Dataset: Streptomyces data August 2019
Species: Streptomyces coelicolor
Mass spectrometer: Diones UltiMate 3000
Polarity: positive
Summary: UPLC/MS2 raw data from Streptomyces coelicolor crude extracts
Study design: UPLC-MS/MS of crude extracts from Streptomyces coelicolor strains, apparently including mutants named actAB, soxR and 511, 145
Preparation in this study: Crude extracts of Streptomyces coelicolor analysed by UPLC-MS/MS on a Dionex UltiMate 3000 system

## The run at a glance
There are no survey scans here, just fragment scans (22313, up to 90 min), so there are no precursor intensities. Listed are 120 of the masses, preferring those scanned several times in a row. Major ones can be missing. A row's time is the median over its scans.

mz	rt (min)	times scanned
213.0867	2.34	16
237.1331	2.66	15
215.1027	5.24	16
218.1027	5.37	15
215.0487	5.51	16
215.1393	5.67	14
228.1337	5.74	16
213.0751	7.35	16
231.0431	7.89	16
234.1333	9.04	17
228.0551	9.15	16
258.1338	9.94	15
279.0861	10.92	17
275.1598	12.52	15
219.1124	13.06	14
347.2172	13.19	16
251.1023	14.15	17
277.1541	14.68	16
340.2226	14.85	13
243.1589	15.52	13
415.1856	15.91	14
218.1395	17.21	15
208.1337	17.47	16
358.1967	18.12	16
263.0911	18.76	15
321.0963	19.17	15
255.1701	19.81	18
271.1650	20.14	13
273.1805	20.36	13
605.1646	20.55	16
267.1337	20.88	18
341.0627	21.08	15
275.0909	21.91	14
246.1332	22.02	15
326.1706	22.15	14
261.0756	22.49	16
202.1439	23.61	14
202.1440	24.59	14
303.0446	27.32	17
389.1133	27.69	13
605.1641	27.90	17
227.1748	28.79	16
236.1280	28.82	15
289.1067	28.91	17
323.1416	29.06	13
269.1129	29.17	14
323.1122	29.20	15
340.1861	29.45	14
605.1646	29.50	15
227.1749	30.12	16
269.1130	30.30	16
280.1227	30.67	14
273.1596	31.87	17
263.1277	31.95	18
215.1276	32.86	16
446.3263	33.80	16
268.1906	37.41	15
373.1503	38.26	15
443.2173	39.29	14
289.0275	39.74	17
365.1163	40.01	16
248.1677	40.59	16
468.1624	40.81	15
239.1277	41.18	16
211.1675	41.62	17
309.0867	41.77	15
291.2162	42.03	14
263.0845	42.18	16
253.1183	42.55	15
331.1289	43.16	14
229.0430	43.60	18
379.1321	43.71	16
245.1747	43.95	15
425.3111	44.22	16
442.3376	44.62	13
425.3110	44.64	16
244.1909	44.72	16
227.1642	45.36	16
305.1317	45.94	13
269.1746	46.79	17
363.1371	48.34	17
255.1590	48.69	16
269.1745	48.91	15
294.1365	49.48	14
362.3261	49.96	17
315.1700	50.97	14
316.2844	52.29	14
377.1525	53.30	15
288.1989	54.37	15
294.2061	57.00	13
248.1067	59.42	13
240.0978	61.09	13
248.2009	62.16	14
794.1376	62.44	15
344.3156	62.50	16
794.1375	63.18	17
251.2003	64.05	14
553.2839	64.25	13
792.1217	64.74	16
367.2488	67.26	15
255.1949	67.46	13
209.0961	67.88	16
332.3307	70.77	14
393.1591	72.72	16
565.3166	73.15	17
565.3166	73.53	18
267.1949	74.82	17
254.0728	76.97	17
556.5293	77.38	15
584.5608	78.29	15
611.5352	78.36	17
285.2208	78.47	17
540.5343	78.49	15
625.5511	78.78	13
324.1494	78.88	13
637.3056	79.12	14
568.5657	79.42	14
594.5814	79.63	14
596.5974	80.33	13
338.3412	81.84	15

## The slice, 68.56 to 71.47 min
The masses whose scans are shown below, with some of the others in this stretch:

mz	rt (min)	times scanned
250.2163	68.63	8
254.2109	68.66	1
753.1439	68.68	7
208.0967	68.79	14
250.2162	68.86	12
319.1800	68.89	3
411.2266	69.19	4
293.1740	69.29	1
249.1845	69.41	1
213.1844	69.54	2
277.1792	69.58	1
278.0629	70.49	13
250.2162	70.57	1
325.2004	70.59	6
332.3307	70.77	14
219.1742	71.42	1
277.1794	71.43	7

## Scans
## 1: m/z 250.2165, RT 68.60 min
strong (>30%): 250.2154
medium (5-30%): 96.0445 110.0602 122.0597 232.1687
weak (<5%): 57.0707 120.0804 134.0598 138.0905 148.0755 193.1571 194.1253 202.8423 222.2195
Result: Ion C16H28NO+, likely [M+H]+ of C16H27NO; structure open. Confidence 0.91.

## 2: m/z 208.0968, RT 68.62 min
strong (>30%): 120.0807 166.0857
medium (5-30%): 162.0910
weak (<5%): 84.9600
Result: [M+H]+ of N-acetylphenylalanine (C11H13NO3); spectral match. CC(=O)NC(Cc1ccccc1)C(=O)O. Belongs to Organic acids and derivatives / Carboxylic acids and derivatives.

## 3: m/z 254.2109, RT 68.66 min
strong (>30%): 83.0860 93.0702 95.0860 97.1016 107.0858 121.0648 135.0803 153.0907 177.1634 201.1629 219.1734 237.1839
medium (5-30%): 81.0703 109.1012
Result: Composition C15H28NO2+; not identified further. Confidence 0.99.

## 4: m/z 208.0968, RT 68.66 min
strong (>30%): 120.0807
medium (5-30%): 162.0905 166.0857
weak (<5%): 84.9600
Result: Level 2: N-acetylphenylalanine | C11H13NO3 | [M+H]+ | CC(=O)NC(Cc1ccccc1)C(=O)O. Belongs to Carboxylic acids and derivatives.

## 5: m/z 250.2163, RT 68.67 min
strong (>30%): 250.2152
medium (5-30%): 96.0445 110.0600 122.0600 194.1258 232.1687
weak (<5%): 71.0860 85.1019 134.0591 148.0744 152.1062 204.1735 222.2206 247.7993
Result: Ion C16H28NO+, likely [M+H]+ of C16H27NO; structure open. Confidence 0.91.

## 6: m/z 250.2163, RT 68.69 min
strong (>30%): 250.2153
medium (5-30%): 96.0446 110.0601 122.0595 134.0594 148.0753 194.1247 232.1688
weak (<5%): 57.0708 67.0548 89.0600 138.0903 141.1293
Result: Ion C16H28NO+, likely [M+H]+ of C16H27NO; structure open. Confidence 0.92.

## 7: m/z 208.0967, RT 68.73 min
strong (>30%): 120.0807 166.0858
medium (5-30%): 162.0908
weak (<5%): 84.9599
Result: [M+H]+ of N-acetylphenylalanine (C11H13NO3); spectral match. CC(=O)NC(Cc1ccccc1)C(=O)O. Belongs to Carboxylic acids and derivatives.

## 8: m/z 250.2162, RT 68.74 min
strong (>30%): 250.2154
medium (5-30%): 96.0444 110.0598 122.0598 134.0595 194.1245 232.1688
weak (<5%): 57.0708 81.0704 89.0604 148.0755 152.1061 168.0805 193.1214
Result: Ion C16H28NO+, likely [M+H]+ of C16H27NO; structure open. Confidence 0.91.

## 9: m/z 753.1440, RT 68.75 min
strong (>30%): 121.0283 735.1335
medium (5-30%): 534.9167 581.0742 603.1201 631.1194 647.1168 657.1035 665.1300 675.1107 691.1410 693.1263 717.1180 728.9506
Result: Level 4: C28H33FN2O19S | [M+H]+.

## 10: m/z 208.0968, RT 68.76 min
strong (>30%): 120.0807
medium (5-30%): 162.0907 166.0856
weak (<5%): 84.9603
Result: [M+H]+, C11H13NO3, c1ccccc1CC(NC(C)=O)C(=O)O, N-acetylphenylalanine [level 2]. Belongs to Carboxylic acids and derivatives.

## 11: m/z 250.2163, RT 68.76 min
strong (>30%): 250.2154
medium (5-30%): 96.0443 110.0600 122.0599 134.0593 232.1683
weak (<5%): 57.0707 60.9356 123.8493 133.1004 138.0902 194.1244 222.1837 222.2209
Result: Ion C16H28NO+, likely [M+H]+ of C16H27NO; structure open. Confidence 0.92.

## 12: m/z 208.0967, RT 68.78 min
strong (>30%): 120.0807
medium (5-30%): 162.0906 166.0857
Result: Neutral formula C11H13NO3 ([M+H]+); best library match N-acetylphenylalanine, SMILES CC(=O)NC(Cc1ccccc1)C(=O)O. Class: Carboxylic acids and derivatives.

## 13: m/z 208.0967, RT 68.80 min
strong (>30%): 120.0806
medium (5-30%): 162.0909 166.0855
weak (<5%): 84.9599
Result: Level 2: N-acetylphenylalanine | C11H13NO3 | [M+H]+ | CC(=O)NC(Cc1ccccc1)C(=O)O. Belongs to Organic acids and derivatives > Carboxylic acids and derivatives.

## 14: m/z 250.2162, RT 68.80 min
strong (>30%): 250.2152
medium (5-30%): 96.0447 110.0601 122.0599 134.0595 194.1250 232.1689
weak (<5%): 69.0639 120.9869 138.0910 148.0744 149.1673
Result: Ion C16H28NO+, likely [M+H]+ of C16H27NO; structure open. Confidence 0.93.

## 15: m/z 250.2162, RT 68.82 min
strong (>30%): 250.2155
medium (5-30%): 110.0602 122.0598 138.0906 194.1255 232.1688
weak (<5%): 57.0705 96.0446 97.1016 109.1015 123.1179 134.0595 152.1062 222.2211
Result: Ion C16H28NO+, likely [M+H]+ of C16H27NO; structure open. Confidence 0.91.

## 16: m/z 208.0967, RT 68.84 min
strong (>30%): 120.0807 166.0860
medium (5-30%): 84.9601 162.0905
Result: N-acetylphenylalanine, C11H13NO3, [M+H]+, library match (level 2). SMILES CC(=O)NC(Cc1ccccc1)C(=O)O. Compound class: Organic acids and derivatives / Carboxylic acids and derivatives.

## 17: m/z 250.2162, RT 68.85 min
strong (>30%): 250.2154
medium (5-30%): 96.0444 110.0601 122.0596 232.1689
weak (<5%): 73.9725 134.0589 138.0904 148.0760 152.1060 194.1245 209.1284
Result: Ion C16H28NO+, likely [M+H]+ of C16H27NO; structure open. Confidence 0.92.

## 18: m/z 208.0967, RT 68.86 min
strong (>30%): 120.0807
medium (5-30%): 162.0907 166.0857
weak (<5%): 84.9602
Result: Level 2: N-acetylphenylalanine | C11H13NO3 | [M+H]+ | CC(=O)NC(Cc1ccccc1)C(=O)O. Compound class: Carboxylic acids and derivatives.

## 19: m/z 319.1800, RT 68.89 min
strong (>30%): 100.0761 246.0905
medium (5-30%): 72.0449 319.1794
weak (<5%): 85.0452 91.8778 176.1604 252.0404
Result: Best ion formula, uncertain: C21H23N2O+. Confidence 0.54.

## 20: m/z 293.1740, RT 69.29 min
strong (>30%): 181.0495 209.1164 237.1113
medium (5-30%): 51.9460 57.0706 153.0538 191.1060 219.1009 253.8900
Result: Formula candidates: C17H25O4+, score 0.76. If right, neutral C17H24O4, [M+H]+. Neutral losses: C4H8 to 237.1113. Small ions: 57.0706 C4H9+.

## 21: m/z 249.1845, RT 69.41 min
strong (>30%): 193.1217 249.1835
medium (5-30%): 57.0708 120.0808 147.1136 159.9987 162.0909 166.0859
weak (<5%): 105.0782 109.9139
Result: Formula candidates: C16H25O2+, score 0.57. Neutral losses: C4H8 to 193.1217. Small ions: 57.0708 C4H9+.

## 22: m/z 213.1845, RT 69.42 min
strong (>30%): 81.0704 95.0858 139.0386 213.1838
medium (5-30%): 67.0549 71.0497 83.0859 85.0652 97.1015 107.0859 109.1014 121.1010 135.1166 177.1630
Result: Ion C13H25O2+, likely [M+H]+ of C13H24O2; structure open. Confidence 0.89.

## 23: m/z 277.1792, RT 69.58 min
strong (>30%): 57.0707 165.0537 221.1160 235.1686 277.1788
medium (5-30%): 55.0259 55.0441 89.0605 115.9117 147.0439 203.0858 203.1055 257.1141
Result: Tentatively 3,5-Di-tert-butyl-4-hydroxycinnamic acid, (E)-, CC(C)(C)c1cc(C=CC(=O)O)cc(C(C)(C)C)c1O or a related isomer (C17H24O3, [M+H]+). Confidence 0.51.
Ranked candidates for C17H24O3 [M+H]+: 3,5-Di-tert-butyl-4-hydroxycinnamic acid, (E)-, CC(C)(C)c1cc(C=CC(=O)O)cc(C(C)(C)C)c1O: 0.32 | 1-(3,5-ditert-butyl-4-hydroxyphenyl)propane-1,2-dione, CC(=O)C(=O)c1cc(C(C)(C)C)c(O)c(C(C)(C)C)c1: 0.04 | other: 0.64

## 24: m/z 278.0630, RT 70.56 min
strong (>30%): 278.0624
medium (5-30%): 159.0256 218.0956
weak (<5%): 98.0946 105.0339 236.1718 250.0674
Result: Best ion formula, uncertain: C17H12NOS+. Confidence 0.68.

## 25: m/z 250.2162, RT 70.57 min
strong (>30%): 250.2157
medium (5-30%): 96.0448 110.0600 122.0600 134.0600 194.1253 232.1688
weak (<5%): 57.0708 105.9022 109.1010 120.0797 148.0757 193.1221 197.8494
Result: Ion C16H28NO+, likely [M+H]+ of C16H27NO; structure open.

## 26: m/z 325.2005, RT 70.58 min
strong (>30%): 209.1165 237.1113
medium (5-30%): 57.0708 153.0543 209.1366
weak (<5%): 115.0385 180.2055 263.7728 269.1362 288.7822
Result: Ion C18H29O5+, likely [M+H]+ of C18H28O5; structure open. Confidence 0.81.

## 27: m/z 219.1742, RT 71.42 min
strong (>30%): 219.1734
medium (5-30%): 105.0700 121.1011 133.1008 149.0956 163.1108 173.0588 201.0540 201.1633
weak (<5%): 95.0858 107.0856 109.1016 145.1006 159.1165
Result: Neutral losses: H2O to 201.1633, C4H8 to 163.1108. Small ions: 145.1006 C11H13+, 133.1008 C10H13+, 121.1011 C9H13+, 107.0856 C8H11+, 105.0700 C8H9+.

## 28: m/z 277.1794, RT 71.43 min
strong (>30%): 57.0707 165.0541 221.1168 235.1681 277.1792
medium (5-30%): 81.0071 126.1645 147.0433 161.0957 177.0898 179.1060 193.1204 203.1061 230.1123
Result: Tentatively 3,5-Di-tert-butyl-4-hydroxycinnamic acid, (E)-, CC(C)(C)c1cc(C=CC(=O)O)cc(C(C)(C)C)c1O (C17H24O3, [M+H]+). Confidence 0.67. Class: Cinnamic acids and derivatives.
Ranked candidates for C17H24O3 [M+H]+: 3,5-Di-tert-butyl-4-hydroxycinnamic acid, (E)-, CC(C)(C)c1cc(C=CC(=O)O)cc(C(C)(C)C)c1O: 0.67 | 6,8-ditert-butyl-2-hydroxy-2,3-dihydrochromen-4-one, CC(C)(C)c1cc2c(c(C(C)(C)C)c1)OC(O)CC2=O: 0.04 | other: 0.29

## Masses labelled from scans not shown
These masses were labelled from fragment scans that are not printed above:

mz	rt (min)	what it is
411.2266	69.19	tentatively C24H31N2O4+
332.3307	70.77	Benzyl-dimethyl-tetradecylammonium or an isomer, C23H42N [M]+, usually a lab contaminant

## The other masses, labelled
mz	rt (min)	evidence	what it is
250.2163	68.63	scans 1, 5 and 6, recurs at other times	probably C16H27NO [M+H]+ (perhaps background, or a peak's tail)
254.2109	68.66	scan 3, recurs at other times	C15H28NO2+ (perhaps background, or a peak's tail)
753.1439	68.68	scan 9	probably C28H33FN2O19S [M+H]+
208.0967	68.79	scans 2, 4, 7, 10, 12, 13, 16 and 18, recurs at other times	putatively N-acetylphenylalanine, C11H13NO3 [M+H]+ (perhaps background, or a peak's tail)
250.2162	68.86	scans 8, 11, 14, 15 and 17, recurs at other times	probably C16H27NO [M+H]+ (perhaps background, or a peak's tail)
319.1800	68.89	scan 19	tentatively C21H23N2O+
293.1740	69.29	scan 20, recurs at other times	unknown (perhaps background, or a peak's tail)
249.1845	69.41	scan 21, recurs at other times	unknown (perhaps background, or a peak's tail)
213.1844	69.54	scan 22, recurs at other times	probably C13H24O2 [M+H]+ (perhaps background, or a peak's tail)
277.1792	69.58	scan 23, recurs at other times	tentatively 3,5-Di-tert-butyl-4-hydroxycinnamic acid, (E)- or an isomer, C17H24O3 [M+H]+, usually a lab contaminant (perhaps background, or a peak's tail)
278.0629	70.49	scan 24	tentatively C17H12NOS+
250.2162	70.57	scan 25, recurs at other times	probably C16H27NO [M+H]+ (perhaps background, or a peak's tail)
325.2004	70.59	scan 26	probably C18H28O5 [M+H]+
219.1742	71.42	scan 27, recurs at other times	unknown (perhaps background, or a peak's tail)
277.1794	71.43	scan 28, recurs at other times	tentatively 3,5-Di-tert-butyl-4-hydroxycinnamic acid, (E)-, C17H24O3 [M+H]+, usually a lab contaminant (perhaps background, or a peak's tail)